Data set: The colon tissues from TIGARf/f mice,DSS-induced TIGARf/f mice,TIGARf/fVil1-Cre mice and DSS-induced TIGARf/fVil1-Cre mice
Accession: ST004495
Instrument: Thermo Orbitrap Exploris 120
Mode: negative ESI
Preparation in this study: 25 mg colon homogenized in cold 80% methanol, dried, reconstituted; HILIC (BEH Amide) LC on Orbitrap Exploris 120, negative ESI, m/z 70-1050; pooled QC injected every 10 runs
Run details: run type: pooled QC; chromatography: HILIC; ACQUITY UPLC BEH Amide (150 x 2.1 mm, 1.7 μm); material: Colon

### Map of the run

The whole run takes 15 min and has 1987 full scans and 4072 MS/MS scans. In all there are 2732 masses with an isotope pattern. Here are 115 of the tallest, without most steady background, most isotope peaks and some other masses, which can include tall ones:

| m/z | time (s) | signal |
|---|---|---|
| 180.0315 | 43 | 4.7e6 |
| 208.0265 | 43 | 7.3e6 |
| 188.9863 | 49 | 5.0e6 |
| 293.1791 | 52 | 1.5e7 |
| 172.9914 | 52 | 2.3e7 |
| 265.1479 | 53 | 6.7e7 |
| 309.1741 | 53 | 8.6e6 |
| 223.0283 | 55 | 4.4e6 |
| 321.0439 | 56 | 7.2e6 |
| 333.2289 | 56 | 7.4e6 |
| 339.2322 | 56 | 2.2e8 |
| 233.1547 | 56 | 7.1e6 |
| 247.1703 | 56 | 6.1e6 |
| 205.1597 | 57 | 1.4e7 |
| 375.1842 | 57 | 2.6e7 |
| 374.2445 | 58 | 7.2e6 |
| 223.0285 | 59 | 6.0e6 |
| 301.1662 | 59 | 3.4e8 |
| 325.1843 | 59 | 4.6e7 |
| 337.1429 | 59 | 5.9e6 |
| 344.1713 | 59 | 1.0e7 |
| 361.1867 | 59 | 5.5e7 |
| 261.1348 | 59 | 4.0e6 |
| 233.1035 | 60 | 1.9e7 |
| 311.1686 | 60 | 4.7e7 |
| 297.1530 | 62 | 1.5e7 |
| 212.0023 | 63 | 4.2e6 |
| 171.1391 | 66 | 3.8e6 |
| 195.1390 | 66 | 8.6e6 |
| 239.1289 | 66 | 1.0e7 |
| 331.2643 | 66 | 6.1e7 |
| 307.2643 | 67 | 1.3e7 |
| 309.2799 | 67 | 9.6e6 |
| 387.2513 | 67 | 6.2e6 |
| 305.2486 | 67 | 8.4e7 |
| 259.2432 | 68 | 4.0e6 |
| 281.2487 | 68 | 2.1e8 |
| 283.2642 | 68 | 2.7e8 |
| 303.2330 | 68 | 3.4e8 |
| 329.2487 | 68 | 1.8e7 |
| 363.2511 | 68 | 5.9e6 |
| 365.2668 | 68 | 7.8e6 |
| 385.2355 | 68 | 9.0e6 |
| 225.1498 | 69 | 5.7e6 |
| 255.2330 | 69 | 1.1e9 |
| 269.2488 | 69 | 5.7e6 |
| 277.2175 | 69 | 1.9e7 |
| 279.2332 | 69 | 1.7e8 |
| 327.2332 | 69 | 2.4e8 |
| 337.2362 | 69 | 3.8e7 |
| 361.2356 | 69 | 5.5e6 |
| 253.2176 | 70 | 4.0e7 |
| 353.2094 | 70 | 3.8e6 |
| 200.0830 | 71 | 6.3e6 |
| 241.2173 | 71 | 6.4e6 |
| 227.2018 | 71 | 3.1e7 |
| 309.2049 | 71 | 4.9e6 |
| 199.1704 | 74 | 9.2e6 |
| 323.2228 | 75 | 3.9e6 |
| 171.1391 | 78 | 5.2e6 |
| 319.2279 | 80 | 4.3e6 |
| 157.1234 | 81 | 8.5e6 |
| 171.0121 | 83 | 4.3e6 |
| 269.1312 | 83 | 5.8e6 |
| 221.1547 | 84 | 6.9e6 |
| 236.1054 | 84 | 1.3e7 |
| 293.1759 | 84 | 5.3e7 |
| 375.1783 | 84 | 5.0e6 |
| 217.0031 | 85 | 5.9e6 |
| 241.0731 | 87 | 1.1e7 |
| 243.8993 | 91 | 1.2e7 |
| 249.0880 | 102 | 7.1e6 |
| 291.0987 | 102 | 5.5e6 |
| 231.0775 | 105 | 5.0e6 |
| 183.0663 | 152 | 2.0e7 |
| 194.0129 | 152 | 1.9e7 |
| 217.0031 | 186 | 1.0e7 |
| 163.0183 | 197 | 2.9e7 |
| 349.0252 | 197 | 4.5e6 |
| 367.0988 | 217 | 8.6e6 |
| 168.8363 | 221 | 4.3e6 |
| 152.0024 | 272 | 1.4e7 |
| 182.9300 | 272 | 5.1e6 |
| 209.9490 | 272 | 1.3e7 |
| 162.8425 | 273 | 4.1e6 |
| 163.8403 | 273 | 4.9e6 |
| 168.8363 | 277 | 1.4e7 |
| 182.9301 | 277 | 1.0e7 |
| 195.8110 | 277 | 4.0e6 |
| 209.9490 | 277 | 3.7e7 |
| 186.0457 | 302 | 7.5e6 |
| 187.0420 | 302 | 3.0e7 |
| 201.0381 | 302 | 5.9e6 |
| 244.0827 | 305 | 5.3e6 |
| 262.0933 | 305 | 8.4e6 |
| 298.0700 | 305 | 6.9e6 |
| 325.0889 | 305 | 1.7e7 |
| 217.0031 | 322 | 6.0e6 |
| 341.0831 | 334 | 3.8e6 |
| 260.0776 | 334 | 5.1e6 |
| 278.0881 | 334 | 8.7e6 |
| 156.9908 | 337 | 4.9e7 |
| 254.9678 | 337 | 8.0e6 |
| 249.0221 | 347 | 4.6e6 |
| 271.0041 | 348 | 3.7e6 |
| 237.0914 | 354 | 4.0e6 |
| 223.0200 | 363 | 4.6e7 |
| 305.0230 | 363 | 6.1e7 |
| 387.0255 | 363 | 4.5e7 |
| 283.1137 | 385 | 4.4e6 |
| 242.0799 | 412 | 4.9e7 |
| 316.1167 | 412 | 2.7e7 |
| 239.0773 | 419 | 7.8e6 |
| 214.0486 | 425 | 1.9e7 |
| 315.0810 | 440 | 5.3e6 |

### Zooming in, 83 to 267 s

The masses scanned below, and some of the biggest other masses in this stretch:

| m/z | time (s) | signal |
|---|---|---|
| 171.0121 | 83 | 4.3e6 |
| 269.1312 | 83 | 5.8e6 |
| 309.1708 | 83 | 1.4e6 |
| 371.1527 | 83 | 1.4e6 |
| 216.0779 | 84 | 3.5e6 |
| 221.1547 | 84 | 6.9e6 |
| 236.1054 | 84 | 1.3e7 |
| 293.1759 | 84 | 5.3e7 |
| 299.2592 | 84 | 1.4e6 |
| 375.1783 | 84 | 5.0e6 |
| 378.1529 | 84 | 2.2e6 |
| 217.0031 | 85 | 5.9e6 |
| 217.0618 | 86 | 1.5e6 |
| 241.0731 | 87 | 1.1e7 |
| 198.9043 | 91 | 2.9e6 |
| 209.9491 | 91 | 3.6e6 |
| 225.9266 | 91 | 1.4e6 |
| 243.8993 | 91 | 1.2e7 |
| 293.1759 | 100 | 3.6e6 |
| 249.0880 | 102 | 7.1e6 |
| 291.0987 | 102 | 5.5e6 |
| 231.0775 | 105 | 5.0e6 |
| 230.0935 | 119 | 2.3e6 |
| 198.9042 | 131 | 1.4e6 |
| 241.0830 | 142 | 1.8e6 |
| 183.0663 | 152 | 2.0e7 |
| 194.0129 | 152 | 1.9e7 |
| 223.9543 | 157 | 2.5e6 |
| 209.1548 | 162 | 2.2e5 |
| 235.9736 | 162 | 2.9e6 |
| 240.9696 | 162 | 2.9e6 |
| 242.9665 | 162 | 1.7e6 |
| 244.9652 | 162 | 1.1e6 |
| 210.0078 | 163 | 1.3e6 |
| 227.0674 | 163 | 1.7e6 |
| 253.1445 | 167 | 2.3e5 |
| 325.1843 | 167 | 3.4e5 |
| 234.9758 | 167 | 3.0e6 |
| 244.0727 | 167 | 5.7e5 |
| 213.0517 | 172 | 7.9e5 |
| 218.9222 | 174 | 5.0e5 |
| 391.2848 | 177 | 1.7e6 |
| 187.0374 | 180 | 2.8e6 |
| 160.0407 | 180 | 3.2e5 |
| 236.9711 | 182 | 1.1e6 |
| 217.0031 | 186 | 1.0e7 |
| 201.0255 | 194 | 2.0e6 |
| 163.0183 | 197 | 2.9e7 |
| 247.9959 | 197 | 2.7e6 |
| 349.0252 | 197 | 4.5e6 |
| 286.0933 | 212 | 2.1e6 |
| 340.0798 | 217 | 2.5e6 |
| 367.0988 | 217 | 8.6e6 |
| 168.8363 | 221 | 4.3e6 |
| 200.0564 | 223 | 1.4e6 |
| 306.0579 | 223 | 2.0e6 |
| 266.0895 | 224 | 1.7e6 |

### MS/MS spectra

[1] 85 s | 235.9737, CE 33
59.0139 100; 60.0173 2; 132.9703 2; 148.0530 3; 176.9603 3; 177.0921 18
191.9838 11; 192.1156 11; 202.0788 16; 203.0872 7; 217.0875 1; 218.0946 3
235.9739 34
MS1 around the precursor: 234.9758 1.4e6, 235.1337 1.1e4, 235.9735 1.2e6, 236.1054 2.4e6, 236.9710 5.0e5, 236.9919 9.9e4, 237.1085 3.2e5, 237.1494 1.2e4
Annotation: Unassigned. The spectrum may be mixed.

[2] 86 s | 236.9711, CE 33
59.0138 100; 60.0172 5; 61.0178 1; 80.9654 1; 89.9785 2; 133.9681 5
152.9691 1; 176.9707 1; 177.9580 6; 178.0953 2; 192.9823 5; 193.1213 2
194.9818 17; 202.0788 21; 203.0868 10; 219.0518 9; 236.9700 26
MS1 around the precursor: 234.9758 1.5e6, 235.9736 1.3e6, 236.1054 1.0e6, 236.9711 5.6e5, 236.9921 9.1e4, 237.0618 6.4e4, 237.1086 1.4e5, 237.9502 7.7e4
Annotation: Small ions: 59.0138 C2H3O2-. Formula candidates: C6H5O8S-, score 0.75. The first would be C6H6O8S as [M-H]-.

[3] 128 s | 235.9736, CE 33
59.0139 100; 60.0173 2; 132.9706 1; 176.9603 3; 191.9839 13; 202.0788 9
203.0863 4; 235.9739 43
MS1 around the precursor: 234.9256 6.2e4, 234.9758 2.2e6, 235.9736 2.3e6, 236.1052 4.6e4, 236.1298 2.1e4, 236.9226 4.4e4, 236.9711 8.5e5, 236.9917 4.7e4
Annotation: Precursor loses CO2 to 191.9839.

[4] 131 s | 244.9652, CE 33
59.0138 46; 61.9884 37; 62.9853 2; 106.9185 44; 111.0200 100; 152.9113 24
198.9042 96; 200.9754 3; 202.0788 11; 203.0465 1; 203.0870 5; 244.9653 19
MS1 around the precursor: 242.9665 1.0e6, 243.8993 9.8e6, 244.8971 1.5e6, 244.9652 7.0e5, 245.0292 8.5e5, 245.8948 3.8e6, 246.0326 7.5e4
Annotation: No confident match or formula. The spectrum may be mixed.

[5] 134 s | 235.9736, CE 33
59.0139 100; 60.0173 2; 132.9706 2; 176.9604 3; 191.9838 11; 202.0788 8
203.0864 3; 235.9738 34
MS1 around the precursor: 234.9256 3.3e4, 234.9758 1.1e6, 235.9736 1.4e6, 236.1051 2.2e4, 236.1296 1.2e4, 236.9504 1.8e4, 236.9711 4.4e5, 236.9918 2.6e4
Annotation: Precursor loses CO2 to 191.9838.

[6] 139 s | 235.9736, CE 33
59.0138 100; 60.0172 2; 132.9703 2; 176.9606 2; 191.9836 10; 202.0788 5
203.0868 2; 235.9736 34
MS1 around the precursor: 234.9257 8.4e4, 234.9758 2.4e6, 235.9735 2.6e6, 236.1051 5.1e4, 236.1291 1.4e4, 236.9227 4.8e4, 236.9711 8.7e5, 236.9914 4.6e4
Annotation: Precursor loses CO2 to 191.9836.

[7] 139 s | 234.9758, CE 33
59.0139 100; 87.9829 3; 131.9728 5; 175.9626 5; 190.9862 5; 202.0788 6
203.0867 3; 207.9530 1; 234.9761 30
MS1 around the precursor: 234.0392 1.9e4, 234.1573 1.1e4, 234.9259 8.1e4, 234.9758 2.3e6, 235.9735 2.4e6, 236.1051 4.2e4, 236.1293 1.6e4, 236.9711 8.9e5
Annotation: Small ions: 59.0139 C2H3O2-. Formula candidates: C6H4ClN2O6-, score 0.12.

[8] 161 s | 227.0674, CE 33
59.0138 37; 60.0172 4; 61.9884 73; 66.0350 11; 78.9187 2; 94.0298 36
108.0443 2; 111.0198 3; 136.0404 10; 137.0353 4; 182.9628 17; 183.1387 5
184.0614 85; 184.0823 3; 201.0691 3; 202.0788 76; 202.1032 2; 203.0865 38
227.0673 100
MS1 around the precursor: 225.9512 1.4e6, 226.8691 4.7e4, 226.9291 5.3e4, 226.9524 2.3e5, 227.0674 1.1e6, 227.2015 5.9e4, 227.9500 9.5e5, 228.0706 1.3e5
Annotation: Composition C9H11N2O5-; not identified further. Class: Pyrimidine nucleosides.
Peak assignments:
- 227.0673 precursor
- 184.0614 C8H10NO4- (HNCO lost)
- 137.0353 C6H5N2O2- (C3H6O3 lost)
- 136.0404 C7H6NO2- (C2H5NO3 lost)
- 94.0298 C5H4NO- (C4H7NO4 lost)
- 66.0350 C4H4N- (C5H7NO5 lost)
- 59.0138 C2H3O2- (C7H8N2O3 lost)

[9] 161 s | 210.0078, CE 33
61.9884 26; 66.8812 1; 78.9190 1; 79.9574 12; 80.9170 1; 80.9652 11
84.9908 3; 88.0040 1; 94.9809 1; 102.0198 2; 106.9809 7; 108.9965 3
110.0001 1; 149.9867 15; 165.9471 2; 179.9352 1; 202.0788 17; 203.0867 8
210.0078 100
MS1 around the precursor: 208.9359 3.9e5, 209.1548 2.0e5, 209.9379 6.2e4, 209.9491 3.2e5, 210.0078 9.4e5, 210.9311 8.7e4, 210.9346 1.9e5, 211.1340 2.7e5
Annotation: Composition C5H8NO6S-; not identified further. Class: Carboxylic acids and derivatives.
Peak assignments:
- 210.0078 precursor
- 149.9867 C3H4NO4S- (C2H4O2 lost)
- 108.9965 C2H5O3S- (C3H3NO3 lost)
- 106.9809 C2H3O3S- (C3H5NO3 lost)
- 102.0198 C3H4NO3- (C2H4O3S lost)
- 94.9809 CH3O3S- (C4H5NO3 lost)
- 80.9652 HO3S- (C5H7NO3 lost)

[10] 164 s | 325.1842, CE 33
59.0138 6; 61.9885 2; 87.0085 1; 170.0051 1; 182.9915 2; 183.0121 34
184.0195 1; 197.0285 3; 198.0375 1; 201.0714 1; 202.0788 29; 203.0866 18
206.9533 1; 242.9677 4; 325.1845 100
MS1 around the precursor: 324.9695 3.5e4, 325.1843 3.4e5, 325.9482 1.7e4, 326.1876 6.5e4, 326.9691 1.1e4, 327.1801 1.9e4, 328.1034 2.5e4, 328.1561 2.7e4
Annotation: C18H29O3S-; most likely C18H30O3S as [M-H]-. No structure assigned.

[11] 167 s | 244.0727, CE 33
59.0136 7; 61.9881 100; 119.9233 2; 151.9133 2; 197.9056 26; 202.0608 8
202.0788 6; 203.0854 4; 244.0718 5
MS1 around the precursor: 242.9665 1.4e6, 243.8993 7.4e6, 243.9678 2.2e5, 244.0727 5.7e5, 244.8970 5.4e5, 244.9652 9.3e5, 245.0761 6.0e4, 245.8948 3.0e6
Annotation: Small ions: 59.0136 C2H3O2-. Formula candidates: C12H10N3O3-, score 0.77. The spectrum may be mixed.

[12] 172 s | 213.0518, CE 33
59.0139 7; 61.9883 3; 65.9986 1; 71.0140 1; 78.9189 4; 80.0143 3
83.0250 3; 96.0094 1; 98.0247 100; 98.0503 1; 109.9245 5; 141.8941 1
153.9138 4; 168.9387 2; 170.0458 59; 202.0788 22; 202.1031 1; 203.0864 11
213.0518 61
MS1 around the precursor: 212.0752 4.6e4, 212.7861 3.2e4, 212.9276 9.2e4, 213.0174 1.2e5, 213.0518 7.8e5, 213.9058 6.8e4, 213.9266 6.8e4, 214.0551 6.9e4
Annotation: C8H9N2O5-; most likely C8H10N2O5 as [M-H]-. No structure assigned.
Peak assignments:
- 213.0518 precursor
- 170.0458 C7H8NO4- (HNCO lost)
- 98.0247 C4H4NO2- (C4H5NO3 lost)
- 59.0139 C2H3O2- (C6H6N2O3 lost)

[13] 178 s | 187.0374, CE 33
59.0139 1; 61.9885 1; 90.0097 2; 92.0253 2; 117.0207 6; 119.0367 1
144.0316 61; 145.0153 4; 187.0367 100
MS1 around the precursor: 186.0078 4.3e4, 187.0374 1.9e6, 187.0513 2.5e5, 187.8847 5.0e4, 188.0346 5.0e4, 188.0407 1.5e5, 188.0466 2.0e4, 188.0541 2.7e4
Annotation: C7H3N6O-; most likely C7H4N6O as [M-H]-. No structure assigned. Class: Pteridines and derivatives.
Chance of each structure for C7H4N6O [M-H]-:
- 2-amino-4-oxo-3H-pteridine-6-carbonitrile, N#Cc1cnc2nc(N)[nH]c(=O)c2n1: 27%
- N#Cc1cnc2c(=O)[nH]c(N)nc2n1 (in silico): 7%
- something else: 66%

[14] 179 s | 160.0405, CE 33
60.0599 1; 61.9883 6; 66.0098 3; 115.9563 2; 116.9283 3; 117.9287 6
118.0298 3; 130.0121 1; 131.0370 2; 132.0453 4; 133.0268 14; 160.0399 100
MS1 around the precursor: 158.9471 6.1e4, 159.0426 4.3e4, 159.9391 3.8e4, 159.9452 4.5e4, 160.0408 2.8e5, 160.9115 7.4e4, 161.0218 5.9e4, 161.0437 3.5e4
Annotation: Tentative composition C9H6NO2-.

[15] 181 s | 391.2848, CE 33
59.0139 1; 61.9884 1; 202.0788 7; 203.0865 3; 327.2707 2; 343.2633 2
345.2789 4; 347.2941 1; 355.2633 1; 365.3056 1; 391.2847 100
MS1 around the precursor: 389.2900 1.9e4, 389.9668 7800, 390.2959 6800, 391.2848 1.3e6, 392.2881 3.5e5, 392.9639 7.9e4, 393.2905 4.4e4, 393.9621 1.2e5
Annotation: Composition C24H39O4-; not identified further.

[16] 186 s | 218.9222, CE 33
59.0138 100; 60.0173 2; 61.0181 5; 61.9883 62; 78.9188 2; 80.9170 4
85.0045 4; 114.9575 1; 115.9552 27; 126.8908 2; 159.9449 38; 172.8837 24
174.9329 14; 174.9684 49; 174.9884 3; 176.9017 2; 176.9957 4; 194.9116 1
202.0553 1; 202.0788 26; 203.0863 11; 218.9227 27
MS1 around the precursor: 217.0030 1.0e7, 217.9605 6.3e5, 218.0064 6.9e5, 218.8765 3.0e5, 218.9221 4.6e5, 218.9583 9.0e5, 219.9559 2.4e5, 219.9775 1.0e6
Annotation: Unassigned. The spectrum may be mixed.

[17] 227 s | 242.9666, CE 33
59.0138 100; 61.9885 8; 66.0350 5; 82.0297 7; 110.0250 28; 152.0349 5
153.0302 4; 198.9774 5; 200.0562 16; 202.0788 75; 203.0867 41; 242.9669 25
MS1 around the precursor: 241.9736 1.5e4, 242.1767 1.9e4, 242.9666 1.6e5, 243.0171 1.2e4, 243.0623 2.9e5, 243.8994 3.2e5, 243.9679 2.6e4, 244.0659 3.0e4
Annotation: No confident match or formula. The spectrum may be mixed.

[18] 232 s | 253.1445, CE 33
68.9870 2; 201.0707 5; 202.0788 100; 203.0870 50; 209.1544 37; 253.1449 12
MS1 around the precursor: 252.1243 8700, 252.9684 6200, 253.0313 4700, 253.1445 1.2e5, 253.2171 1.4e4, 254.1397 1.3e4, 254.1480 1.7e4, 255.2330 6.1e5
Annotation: Composition C14H21O4-; not identified further. Much of the strong signal is not assigned to this ion.

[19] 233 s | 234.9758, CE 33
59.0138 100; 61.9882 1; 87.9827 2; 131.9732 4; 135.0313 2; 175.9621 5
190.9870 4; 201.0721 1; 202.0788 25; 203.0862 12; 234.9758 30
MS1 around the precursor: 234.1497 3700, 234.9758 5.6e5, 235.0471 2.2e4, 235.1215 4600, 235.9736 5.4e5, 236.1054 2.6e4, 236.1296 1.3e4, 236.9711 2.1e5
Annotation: Small ions: 59.0138 C2H3O2-. Formula candidates: C6H4ClN2O6-, score 0.08.

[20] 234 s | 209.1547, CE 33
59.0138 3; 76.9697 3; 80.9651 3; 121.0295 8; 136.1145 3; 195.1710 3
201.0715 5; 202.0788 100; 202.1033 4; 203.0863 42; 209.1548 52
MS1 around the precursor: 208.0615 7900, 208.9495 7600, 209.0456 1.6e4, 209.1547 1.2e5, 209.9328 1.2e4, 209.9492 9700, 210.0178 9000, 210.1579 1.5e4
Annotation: Composition C13H21O2-; not identified further. Possibly formed in the source. Much of the strong signal is not assigned to this ion.

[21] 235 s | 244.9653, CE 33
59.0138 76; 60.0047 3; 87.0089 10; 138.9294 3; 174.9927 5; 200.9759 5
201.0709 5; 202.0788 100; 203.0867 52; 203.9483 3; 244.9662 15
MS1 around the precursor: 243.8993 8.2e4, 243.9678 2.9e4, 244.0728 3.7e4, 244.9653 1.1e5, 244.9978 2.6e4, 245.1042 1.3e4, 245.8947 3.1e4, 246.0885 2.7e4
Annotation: No confident match or formula.

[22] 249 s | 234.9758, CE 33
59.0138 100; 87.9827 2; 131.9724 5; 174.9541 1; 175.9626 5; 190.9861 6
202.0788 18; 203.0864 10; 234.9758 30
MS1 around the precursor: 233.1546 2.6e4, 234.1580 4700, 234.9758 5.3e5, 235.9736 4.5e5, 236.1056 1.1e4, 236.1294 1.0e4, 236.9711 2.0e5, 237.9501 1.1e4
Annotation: Small ions: 59.0138 C2H3O2-. Formula candidates: C6H4ClN2O6-, score 0.09.

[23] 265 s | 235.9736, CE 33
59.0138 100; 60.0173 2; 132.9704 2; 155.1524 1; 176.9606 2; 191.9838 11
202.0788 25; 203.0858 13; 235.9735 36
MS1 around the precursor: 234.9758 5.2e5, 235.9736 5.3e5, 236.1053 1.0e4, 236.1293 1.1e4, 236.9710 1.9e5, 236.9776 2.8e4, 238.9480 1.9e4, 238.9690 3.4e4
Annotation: Precursor loses CO2 to 191.9838.

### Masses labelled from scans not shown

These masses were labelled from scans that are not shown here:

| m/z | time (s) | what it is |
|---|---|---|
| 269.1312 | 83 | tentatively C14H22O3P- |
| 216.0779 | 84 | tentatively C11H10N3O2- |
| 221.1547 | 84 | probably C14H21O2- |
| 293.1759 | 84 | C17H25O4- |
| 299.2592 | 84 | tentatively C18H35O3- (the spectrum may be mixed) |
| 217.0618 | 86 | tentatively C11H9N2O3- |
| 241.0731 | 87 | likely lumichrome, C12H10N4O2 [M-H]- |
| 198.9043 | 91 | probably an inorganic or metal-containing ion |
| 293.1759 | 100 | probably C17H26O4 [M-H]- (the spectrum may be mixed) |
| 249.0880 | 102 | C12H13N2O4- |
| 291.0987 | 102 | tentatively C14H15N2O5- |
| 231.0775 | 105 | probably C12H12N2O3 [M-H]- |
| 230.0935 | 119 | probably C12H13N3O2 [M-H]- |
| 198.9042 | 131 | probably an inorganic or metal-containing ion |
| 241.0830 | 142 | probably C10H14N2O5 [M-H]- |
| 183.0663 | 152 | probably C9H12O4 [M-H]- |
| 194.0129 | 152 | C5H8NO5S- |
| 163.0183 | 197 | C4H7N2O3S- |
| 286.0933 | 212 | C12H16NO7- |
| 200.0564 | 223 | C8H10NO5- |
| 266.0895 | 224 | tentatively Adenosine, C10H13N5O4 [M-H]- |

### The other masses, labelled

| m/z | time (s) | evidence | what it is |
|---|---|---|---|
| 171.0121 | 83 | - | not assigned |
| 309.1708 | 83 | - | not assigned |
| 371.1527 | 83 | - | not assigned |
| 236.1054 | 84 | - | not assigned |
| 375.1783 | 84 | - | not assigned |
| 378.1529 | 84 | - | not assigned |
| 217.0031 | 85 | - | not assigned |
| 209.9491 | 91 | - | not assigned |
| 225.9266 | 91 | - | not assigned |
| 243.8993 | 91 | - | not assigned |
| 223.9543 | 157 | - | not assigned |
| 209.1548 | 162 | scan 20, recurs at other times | probably C13H21O2- (the spectrum may be mixed) (perhaps background, or a peak's tail) |
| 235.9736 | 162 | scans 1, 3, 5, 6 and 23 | not assigned |
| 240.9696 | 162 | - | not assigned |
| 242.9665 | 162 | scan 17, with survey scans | probably an isotope peak of 240.9696 |
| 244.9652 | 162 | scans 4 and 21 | not assigned |
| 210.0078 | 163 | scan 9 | C5H8NO6S- |
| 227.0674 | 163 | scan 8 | C9H11N2O5- |
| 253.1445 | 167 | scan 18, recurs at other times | probably C14H21O4- (the spectrum may be mixed) (perhaps background, or a peak's tail) |
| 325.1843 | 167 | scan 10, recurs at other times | probably C18H30O3S [M-H]- (perhaps background, or a peak's tail) |
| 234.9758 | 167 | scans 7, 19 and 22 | not assigned |
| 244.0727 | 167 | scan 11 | not assigned |
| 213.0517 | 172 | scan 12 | probably C8H10N2O5 [M-H]- |
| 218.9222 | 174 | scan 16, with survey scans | probably an isotope peak of 216.9252 |
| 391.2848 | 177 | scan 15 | probably C24H39O4- |
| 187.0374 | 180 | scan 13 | probably C7H4N6O [M-H]- |
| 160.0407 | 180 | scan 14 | tentatively C9H6NO2- |
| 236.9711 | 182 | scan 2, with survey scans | probably an isotope peak of 234.9758 |
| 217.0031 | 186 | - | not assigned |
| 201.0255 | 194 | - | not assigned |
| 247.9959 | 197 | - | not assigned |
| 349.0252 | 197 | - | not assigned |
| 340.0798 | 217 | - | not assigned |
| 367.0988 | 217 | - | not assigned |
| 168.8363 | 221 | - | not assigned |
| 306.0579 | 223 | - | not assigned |